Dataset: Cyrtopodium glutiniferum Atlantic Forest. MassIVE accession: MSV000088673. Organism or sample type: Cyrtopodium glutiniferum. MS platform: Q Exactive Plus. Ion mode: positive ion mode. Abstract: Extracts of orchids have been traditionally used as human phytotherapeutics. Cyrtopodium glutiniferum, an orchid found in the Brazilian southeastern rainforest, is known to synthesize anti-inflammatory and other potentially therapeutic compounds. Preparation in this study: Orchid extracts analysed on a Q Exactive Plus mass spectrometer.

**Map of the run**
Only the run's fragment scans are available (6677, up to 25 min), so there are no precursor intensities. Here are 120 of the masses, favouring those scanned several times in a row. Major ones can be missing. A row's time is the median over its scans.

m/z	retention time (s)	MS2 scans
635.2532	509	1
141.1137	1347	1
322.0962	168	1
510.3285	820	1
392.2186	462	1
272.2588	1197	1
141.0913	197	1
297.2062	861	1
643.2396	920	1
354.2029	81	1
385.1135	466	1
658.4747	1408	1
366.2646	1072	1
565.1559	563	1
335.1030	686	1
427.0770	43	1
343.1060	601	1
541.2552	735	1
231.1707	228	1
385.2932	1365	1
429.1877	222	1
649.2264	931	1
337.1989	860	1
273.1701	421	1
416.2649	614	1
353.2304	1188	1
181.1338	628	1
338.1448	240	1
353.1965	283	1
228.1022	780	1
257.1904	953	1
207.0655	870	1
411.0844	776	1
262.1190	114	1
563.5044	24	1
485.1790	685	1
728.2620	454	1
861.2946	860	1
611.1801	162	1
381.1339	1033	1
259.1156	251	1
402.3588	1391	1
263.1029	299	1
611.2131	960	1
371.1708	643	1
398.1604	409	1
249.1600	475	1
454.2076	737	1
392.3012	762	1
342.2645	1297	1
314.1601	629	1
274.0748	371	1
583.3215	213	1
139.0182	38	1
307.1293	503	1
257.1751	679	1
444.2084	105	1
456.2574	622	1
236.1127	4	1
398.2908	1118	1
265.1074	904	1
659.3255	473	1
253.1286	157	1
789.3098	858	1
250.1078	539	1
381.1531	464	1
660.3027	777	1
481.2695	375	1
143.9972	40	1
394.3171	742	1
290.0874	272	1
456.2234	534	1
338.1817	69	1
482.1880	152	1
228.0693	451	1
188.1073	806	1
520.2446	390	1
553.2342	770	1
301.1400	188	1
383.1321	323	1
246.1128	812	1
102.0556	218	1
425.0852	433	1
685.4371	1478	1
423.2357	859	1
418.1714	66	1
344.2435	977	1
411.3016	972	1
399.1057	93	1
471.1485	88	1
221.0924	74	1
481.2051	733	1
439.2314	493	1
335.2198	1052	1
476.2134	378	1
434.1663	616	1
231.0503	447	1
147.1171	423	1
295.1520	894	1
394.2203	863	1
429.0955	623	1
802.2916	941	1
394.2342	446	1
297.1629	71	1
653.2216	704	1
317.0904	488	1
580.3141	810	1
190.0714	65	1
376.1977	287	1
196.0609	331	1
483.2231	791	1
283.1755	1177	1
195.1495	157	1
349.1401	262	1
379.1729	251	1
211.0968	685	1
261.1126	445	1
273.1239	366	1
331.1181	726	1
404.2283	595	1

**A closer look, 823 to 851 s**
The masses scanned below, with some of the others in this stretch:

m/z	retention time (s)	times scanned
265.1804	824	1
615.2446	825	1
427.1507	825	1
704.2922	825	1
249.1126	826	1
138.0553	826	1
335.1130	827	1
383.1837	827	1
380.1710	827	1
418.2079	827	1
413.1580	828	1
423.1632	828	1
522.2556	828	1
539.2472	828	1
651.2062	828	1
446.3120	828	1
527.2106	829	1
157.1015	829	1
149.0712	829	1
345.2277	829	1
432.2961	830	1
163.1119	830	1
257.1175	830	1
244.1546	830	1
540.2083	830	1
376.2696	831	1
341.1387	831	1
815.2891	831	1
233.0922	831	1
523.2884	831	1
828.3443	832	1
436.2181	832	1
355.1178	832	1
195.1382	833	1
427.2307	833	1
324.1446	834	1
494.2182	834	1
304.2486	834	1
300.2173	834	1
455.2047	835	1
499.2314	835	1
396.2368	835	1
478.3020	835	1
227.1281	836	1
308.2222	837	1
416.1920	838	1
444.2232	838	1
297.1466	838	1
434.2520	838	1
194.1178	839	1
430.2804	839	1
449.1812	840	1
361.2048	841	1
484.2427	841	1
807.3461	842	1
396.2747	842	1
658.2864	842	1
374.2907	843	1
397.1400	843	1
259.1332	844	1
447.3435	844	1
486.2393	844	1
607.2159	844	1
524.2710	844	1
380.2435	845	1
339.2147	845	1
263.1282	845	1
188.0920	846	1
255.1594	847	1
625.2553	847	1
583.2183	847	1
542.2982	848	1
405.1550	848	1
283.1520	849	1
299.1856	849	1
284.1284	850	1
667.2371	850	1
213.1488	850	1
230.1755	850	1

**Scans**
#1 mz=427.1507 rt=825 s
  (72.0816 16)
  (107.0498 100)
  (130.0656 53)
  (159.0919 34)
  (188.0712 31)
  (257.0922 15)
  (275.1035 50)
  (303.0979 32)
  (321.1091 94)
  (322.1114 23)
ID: Best ion formula, uncertain: C22H23N2O7+. (p = 0.60). Likely class: Carboxylic acids and derivatives.
Assigned peaks:
- m/z 72.0816 C4H10N+
- m/z 107.0498 C7H7O+
- m/z 130.0656 C9H8N+
- m/z 159.0919 C10H11N2+
- m/z 188.0712 C11H10NO2+
- m/z 275.1035 C14H15N2O4+ loss of C8H8O3
- m/z 321.1091 C15H17N2O6+ loss of C7H6O

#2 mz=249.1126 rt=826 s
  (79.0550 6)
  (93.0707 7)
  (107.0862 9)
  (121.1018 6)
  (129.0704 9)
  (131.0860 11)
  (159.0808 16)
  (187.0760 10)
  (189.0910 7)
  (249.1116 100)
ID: Losses from the precursor: C2H4O2 to 189.0910. Low-mass fragments fit 131.0860 C10H11+, 129.0704 C10H9+, 121.1018 C9H13+, 107.0862 C8H11+, 93.0707 C7H9+, 79.0550 C6H7+.

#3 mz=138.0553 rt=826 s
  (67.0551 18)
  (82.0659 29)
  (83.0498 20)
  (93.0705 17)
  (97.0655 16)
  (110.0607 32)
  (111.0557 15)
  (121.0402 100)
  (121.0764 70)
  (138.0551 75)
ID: Best ion formula, uncertain: C7H8NO2+. Some main peaks are unassigned, so the spectrum may be mixed.

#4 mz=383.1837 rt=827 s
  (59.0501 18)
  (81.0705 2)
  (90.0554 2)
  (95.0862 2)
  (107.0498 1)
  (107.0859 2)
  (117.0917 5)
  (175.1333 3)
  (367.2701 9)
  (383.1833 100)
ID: Best ion formula, uncertain: C18H32KO6+. Another ion of the same compound would help confirm this. (p = 0.67).
Assigned peaks:
- m/z 59.0501 C3H7O+
- m/z 81.0705 C6H9+
- m/z 95.0862 C7H11+
- m/z 107.0498 C7H7O+
- m/z 107.0859 C8H11+
- m/z 117.0917 C6H13O2+
- m/z 175.1333 C9H19O3+
- m/z 383.1833 precursor

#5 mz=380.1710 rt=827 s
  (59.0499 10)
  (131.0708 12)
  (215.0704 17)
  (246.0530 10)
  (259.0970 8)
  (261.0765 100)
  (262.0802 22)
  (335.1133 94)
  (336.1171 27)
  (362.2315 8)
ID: Losses from the precursor: C2H7N to 335.1133. Low-mass fragments fit 131.0708 C6H11O3+, 59.0499 C3H7O+.

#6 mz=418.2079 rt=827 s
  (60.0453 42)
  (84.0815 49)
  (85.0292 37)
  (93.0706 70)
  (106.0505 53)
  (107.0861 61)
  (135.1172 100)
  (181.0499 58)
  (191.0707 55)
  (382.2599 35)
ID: Best ion formula, uncertain: C19H32NO9+. (p = 0.79).
Assigned peaks:
- m/z 85.0292 C4H5O2+
- m/z 93.0706 C7H9+
- m/z 107.0861 C8H11+
- m/z 135.1172 C10H15+
- m/z 181.0499 C9H9O4+
- m/z 191.0707 C11H11O3+

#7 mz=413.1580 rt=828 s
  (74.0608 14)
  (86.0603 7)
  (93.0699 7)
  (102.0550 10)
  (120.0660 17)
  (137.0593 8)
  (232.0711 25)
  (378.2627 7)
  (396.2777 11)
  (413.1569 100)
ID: C21H26NaO7+; most likely C21H26O7 as [M+Na]+. No structure assigned.

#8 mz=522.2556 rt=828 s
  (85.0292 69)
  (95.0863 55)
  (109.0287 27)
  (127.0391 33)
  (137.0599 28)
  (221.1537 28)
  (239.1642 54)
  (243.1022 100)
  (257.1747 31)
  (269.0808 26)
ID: C23H40NO12+; most likely C23H36O12 as [M+NH4]+. No structure assigned. (p = 0.82).
Assigned peaks:
- m/z 85.0292 C4H5O2+
- m/z 95.0863 C7H11+
- m/z 109.0287 C6H5O2+
- m/z 127.0391 C6H7O3+
- m/z 137.0599 C8H9O2+
- m/z 243.1022 C15H15O3+

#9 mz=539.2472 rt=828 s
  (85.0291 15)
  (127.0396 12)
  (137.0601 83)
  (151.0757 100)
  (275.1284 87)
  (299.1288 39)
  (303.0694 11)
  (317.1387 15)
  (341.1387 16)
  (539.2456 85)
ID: Low-mass fragments fit 127.0396 C6H7O3+, 85.0291 C4H5O2+.

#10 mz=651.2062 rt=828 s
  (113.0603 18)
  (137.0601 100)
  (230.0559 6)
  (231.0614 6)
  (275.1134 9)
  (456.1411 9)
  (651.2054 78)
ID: Best ion formula, uncertain: C32H36NaO13+. (p = 0.51).
Assigned peaks:
- m/z 113.0603 C6H9O2+
- m/z 137.0601 C8H9O2+
- m/z 275.1134 C12H19O7+
- m/z 651.2054 precursor

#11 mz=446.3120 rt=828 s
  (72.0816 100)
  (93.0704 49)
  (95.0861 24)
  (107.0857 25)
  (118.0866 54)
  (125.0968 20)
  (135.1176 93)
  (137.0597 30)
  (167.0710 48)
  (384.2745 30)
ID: C23H44NO7+; most likely C23H43NO7 as [M+H]+. No structure assigned. A better scan would help confirm this. (p = 0.73).
Assigned peaks:
- m/z 72.0816 C4H10N+
- m/z 93.0704 C7H9+
- m/z 95.0861 C7H11+
- m/z 107.0857 C8H11+
- m/z 118.0866 C5H12NO2+
- m/z 125.0968 C8H13O+
- m/z 135.1176 C10H15+
- m/z 137.0597 C8H9O2+
- m/z 167.0710 C9H11O3+

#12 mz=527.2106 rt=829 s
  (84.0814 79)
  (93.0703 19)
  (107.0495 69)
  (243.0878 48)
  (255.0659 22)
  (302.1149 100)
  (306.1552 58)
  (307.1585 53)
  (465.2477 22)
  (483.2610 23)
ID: Elutes with scan 8, and the two masses fit one molecule, C23H36O12, as [M+NH4]+ there and [M+Na]+ here. From this scan alone: Low-mass fragments fit 107.0495 C7H7O+, 93.0703 C7H9+, 84.0814 C5H10N+. Possible markers: 84.0814 (lysine or pipecolate immonium).

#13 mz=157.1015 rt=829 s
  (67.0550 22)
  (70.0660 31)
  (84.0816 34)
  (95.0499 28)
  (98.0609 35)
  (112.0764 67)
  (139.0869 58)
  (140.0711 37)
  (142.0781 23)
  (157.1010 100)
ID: Low-mass fragments fit 67.0550 C5H7+.

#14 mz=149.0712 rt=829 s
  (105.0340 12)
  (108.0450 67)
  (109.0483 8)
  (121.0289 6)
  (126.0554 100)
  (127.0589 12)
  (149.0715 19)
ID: Best ion formula, uncertain: C8H9N2O+.

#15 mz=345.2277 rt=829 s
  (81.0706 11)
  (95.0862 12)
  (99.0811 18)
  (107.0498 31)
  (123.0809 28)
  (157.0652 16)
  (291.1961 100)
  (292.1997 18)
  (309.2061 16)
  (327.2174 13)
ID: C18H33O6+; most likely C18H32O6 as [M+H]+. No structure assigned. (p = 0.87).
Candidates for C18H32O6 [M+H]+, with the chance of each:
- 7% delta14-10-PhytoF, CCC(O)C=CC1OC(C(O)CCCCCCCC(=O)O)CC1O
- 6% FA 18:2+4O, CCC(O)C1CC(O)C(C=CC(O)CCCCCCCC(=O)O)O1
- 4% delta10-13-PhytoF, CCC1OC(C(O)C=CC(O)CCCCCCCC(=O)O)CC1O
- 4% delta14-9-PhytoF, CCC(O)C=CC(O)C1CC(O)C(CCCCCCCC(=O)O)O1
- 79% not listed
Assigned peaks:
- m/z 81.0706 C6H9+
- m/z 95.0862 C7H11+
- m/z 99.0811 C6H11O+
- m/z 107.0498 C7H7O+
- m/z 123.0809 C8H11O+
- m/z 157.0652 C11H9O+
- m/z 291.1961 C18H27O3+ loss of 3 H2O
- m/z 327.2174 C18H31O5+ loss of H2O

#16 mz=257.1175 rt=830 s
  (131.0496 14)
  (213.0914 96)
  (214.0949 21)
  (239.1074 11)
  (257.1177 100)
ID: C16H17O3+; most likely C16H16O3 as [M+H]+. No structure assigned. (p = 0.86).
Assigned peaks:
- m/z 131.0496 C9H7O+ loss of C7H10O2
- m/z 213.0914 C14H13O2+ loss of C2H4O
- m/z 239.1074 C16H15O2+ loss of H2O
- m/z 257.1177 precursor

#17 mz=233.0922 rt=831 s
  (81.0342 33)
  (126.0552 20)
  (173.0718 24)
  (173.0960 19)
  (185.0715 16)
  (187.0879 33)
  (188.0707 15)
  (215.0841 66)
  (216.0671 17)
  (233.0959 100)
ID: Losses from the precursor: NH3 to 216.0671, CH3NO to 188.0707, CH2O2 to 187.0879, C2H4O2 to 173.0718. Low-mass fragments fit 126.0552 C6H8NO2+, 81.0342 C5H5O+.

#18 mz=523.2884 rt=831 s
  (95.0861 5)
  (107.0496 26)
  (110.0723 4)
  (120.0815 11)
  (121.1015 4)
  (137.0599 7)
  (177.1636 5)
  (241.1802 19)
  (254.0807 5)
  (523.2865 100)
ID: Low-mass fragments fit 121.1015 C9H13+, 120.0815 C8H10N+, 110.0723 C5H8N3+, 107.0496 C7H7O+, 95.0861 C7H11+. Possible markers: 120.0815 (phenylalanine immonium), 110.0723 (histidine immonium).

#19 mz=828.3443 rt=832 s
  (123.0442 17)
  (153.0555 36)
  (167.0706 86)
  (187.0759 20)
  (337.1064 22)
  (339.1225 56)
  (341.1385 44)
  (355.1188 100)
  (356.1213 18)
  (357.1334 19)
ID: [M+NH4]+ of C42H50O16; a weak lead is COc1cc(C(O)C(CO)Oc2c(OC)cc(C(O)C(CO)Oc3c(OC)cc(C4Oc5c(OC)cc(C=CCO)cc5C4CO)cc3OC)cc2OC)ccc1O or something close to it. (p = 0.51).
Candidates for C42H50O16 [M+NH4]+, with the chance of each:
- 41% COc1cc(C(O)C(CO)Oc2c(OC)cc(C(O)C(CO)Oc3c(OC)cc(C4Oc5c(OC)cc(C=CCO)cc5C4CO)cc3OC)cc2OC)ccc1O
- 8% Phyllostadimer A, COc1cc(C(O)C2COC(c3cc(OC)c(O)c(OC)c3)C(C3COC(C(O)c4ccc(O)c(OC)c4)COC3c3cc(OC)c(O)c(OC)c3)CO2)ccc1O
- 51% not listed
Assigned peaks:
- m/z 123.0442 C7H7O2+
- m/z 153.0555 C8H9O3+
- m/z 167.0706 C9H11O3+
- m/z 187.0759 C12H11O2+
- m/z 355.1188 C20H19O6+

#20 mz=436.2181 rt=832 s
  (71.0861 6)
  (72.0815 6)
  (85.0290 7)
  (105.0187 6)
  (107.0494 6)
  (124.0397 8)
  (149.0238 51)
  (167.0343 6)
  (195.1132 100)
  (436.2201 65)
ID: The ion is C19H34NO10+. A better scan would help confirm this.

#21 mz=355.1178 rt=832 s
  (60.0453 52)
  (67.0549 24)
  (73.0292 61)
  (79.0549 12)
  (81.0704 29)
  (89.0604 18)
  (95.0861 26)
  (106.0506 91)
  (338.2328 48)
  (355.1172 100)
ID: Low-mass fragments fit 106.0506 C3H8NO3+, 95.0861 C7H11+, 89.0604 C4H9O2+, 81.0704 C6H9+, 79.0549 C6H7+, 73.0292 C3H5O2+, 67.0549 C5H7+. Possible markers: 89.0604 (polyethylene glycol unit).

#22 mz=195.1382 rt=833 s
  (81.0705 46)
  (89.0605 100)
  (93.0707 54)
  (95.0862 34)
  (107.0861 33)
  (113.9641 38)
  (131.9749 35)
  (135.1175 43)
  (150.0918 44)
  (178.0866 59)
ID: The ion is C12H19O2+.

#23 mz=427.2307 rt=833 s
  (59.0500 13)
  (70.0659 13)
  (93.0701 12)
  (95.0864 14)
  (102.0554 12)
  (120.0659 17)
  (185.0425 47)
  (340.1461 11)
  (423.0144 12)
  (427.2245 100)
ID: Low-mass fragments fit 120.0659 C4H10NO3+, 102.0554 C4H8NO2+, 95.0864 C7H11+, 93.0701 C7H9+, 70.0659 C4H8N+, 59.0500 C3H7O+. Possible markers: 70.0659 (proline immonium).

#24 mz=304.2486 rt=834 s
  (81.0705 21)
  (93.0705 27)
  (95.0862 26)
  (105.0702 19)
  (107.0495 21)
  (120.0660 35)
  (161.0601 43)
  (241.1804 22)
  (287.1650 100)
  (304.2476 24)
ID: Low-mass fragments fit 120.0660 C4H10NO3+, 95.0862 C7H11+, 93.0705 C7H9+, 81.0705 C6H9+.

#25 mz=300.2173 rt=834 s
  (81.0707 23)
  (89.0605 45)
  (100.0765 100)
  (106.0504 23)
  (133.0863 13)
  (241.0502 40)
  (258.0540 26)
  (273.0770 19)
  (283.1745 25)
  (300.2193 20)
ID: A weak lead: FA 13:1 amide of serine, C16H29NO4, [M+H]+. (p = 0.56).
Assigned peaks:
- m/z 81.0707 C6H9+
- m/z 100.0765 C5H10NO+
- m/z 106.0504 C3H8NO3+ loss of C13H22O
- m/z 300.2193 precursor

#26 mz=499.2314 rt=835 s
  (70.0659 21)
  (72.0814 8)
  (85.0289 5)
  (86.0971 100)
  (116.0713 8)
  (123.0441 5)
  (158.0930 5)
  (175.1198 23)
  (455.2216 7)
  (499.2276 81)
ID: Low-mass fragments fit 158.0930 C6H12N3O2+, 116.0713 C5H10NO2+, 86.0971 C5H12N+, 72.0814 C4H10N+, 70.0659 C4H8N+. Possible markers: 86.0971 (leucine or isoleucine immonium), 70.0659 (proline immonium).

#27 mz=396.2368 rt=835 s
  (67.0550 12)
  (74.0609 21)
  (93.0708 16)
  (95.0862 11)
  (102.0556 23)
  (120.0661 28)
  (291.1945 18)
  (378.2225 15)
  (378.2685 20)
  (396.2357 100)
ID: C19H35NNaO6+; most likely C19H35NO6 as [M+Na]+. No structure assigned. (p = 0.81).
Candidates for C19H35NO6 [M+Na]+, with the chance of each:
- 10% O=C(O)CCCCCCCCCCCCCCC(=O)NC(CO)C(=O)O (in silico)
- 3% 3-hydroxytetradecanoyl glutamic acid, CCCCCCCCCCCC(O)CC(=O)NC(CCC(=O)O)C(=O)O (in silico)
- 87% not listed
Assigned peaks:
- m/z 67.0550 C5H7+
- m/z 74.0609 C3H8NO+
- m/z 93.0708 C7H9+
- m/z 95.0862 C7H11+
- m/z 102.0556 C4H8NO2+
- m/z 120.0661 C4H10NO3+
- m/z 291.1945 C16H28NaO3+ loss of C3H7NO3
- m/z 396.2357 precursor

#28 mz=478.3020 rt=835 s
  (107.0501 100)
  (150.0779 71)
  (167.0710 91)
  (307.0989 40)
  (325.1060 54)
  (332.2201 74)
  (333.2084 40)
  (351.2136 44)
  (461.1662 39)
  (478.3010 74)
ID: The ion is C23H44NO9+. A better scan would help confirm this. (p = 0.97).
Assigned peaks:
- m/z 107.0501 C7H7O+
- m/z 150.0779 C5H12NO4+
- m/z 167.0710 C9H11O3+
- m/z 333.2084 C20H29O4+
- m/z 478.3010 precursor

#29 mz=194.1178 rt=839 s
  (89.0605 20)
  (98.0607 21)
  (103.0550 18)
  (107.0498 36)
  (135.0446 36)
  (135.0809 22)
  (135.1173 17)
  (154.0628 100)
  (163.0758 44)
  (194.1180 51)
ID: The ion is C11H16NO2+. (p = 0.99).
Assigned peaks:
- m/z 98.0607 C5H8NO+ loss of C6H8O
- m/z 103.0550 C8H7+ loss of C3H9NO2
- m/z 107.0498 C7H7O+ loss of C4H9NO
- m/z 135.0446 C8H7O2+ loss of C3H9N
- m/z 135.0809 C9H11O+ loss of C2H5NO
- m/z 135.1173 C10H15+ loss of CHNO2
- m/z 163.0758 C10H11O2+ loss of CH5N
- m/z 194.1180 precursor

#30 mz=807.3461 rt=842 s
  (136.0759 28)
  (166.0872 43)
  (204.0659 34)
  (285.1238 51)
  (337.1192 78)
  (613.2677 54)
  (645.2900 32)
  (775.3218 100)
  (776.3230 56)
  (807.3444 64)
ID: [M+H]+ of C41H50N4O13; a weak lead is C=CC1=C(C)C(Cc2[nH]c(C3c4[nH]c(Cc5[nH]c(C=O)c(C)c5CCOC5OC(CO)C(O)C(O)C5O)c(C)c4C(=O)C3C(=O)OC)c(CCC(=O)O)c2C)NC1=O or something close to it. (p = 0.52). Likely class: Tetrapyrroles and derivatives.
Candidates for C41H50N4O13 [M+H]+, with the chance of each:
- 41% C=CC1=C(C)C(Cc2[nH]c(C3c4[nH]c(Cc5[nH]c(C=O)c(C)c5CCOC5OC(CO)C(O)C(O)C5O)c(C)c4C(=O)C3C(=O)OC)c(CCC(=O)O)c2C)NC1=O
- 59% not listed
Assigned peaks:
- m/z 136.0759 C8H10NO+
- m/z 166.0872 C9H12NO2+
- m/z 204.0659 C11H10NO3+
- m/z 337.1192 C19H17N2O4+
- m/z 775.3218 C40H47N4O12+ loss of CH4O
- m/z 807.3444 precursor

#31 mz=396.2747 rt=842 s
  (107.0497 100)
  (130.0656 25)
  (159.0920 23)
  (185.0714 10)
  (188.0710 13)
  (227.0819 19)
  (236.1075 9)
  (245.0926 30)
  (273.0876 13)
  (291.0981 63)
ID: C22H38NO5+; most likely C22H37NO5 as [M+H]+. No structure assigned.

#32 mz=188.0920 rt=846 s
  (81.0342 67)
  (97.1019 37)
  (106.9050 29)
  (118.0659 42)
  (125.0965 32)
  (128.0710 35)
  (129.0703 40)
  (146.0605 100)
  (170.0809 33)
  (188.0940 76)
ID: Best ion formula, uncertain: C8H14NO4+.

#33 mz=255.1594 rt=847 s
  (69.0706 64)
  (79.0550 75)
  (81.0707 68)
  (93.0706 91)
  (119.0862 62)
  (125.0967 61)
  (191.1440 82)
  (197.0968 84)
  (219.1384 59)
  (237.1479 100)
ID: The ion is C14H23O4+. (p = 0.99).
Assigned peaks:
- m/z 69.0706 C5H9+ loss of C9H14O4
- m/z 79.0550 C6H7+ loss of C8H16O4
- m/z 81.0707 C6H9+ loss of C8H14O4
- m/z 93.0706 C7H9+ loss of C7H14O4
- m/z 119.0862 C9H11+ loss of C5H12O4
- m/z 125.0967 C8H13O+ loss of C6H10O3
- m/z 191.1440 C13H19O+ loss of CH2O2 + H2O
- m/z 219.1384 C14H19O2+ loss of 2 H2O

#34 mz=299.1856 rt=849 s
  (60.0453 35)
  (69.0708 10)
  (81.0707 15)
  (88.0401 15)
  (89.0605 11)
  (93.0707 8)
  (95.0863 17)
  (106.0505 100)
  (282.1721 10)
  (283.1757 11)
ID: Low-mass fragments fit 106.0505 C3H8NO3+, 95.0863 C7H11+, 93.0707 C7H9+, 89.0605 C4H9O2+, 88.0401 C3H6NO2+, 81.0707 C6H9+.

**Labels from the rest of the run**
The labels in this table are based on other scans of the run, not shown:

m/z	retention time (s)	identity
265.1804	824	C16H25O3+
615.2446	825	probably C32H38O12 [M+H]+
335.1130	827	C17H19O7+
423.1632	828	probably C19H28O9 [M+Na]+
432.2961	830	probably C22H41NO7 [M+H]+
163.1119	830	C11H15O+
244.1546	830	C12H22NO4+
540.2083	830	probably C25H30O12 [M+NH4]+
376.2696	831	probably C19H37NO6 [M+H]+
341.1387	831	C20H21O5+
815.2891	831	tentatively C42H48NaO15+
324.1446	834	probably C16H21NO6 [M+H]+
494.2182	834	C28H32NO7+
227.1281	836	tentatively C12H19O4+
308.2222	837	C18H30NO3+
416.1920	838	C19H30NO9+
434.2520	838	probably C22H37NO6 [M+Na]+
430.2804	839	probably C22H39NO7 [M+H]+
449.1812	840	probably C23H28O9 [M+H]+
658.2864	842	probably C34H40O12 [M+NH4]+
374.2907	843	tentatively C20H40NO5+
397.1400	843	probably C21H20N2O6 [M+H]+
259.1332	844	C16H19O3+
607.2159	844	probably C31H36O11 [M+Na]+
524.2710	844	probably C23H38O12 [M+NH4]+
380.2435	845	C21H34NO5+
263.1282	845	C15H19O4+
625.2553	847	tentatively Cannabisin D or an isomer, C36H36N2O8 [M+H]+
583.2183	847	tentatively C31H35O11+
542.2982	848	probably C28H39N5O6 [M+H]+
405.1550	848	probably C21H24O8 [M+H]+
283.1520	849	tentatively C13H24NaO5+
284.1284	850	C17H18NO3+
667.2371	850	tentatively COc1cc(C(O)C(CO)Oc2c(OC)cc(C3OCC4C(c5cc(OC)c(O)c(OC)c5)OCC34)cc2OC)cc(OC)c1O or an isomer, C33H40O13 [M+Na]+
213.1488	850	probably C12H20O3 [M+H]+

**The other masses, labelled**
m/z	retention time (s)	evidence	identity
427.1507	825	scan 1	tentatively C22H23N2O7+
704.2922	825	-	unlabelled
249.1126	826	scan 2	unlabelled
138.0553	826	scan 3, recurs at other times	tentatively C7H8NO2+ (the spectrum may be mixed) (perhaps background, or a peak's tail)
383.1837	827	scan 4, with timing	probably [M+K]+ of the molecule that gives 345.2277 (C18H32O6)
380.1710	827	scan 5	unlabelled
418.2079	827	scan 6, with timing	probably [M+NH4]+ of the molecule that gives 423.1632 (C19H28O9)
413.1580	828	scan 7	probably C21H26O7 [M+Na]+
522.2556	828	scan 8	probably C23H36O12 [M+NH4]+
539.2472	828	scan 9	unlabelled
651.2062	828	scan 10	tentatively C32H36NaO13+
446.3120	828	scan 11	probably C23H43NO7 [M+H]+
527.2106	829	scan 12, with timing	probably [M+Na]+ of the molecule that gives 522.2556 (C23H36O12)
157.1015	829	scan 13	unlabelled
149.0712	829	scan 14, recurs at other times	tentatively C8H9N2O+ (perhaps background, or a peak's tail)
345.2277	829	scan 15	probably C18H32O6 [M+H]+
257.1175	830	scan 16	probably C16H16O3 [M+H]+
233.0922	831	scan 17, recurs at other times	unlabelled (perhaps background, or a peak's tail)
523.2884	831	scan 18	unlabelled
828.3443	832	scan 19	tentatively COc1cc(C(O)C(CO)Oc2c(OC)cc(C(O)C(CO)Oc3c(OC)cc(C4Oc5c(OC)cc(C=CCO)cc5C4CO)cc3OC)cc2OC)ccc1O or an isomer, C42H50O16 [M+NH4]+
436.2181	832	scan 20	probably C19H34NO10+
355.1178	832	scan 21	unlabelled
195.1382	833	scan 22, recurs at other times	probably C12H19O2+ (perhaps background, or a peak's tail)
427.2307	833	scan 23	unlabelled
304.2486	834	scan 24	unlabelled
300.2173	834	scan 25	tentatively FA 13:1 amide of serine, C16H29NO4 [M+H]+
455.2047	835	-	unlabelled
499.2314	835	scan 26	unlabelled
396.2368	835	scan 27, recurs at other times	probably C19H35NO6 [M+Na]+ (perhaps background, or a peak's tail)
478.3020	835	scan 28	probably C23H44NO9+
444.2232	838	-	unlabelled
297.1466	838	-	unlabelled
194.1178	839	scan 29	C11H16NO2+
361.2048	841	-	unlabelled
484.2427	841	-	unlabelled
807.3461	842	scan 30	tentatively C=CC1=C(C)C(Cc2[nH]c(C3c4[nH]c(Cc5[nH]c(C=O)c(C)c5CCOC5OC(CO)C(O)C(O)C5O)c(C)c4C(=O)C3C(=O)OC)c(CCC(=O)O)c2C)NC1=O or an isomer, C41H50N4O13 [M+H]+
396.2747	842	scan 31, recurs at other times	probably C22H37NO5 [M+H]+ (perhaps background, or a peak's tail)
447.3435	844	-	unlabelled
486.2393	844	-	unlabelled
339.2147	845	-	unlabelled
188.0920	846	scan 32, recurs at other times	tentatively C8H14NO4+ (perhaps background, or a peak's tail)
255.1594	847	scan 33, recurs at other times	C14H23O4+ (perhaps background, or a peak's tail)
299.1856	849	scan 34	unlabelled
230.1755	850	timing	probably [M+NH4]+ of the molecule that gives 213.1488 (C12H20O3)

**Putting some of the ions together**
- At 828 s, 2 masses probably come from one molecule, C19H28O9: 423.1632 [M+Na]+ and 418.2079 [M+NH4]+.
- At 828 s, 2 masses probably come from one molecule, C23H36O12: 522.2556 [M+NH4]+ and 527.2106 [M+Na]+.
- At 829 s, 2 masses probably come from one molecule, C18H32O6: 345.2277 [M+H]+ and 383.1837 [M+K]+.
- At 850 s, 2 masses probably come from one molecule, C12H20O3: 213.1488 [M+H]+ and 230.1755 [M+NH4]+.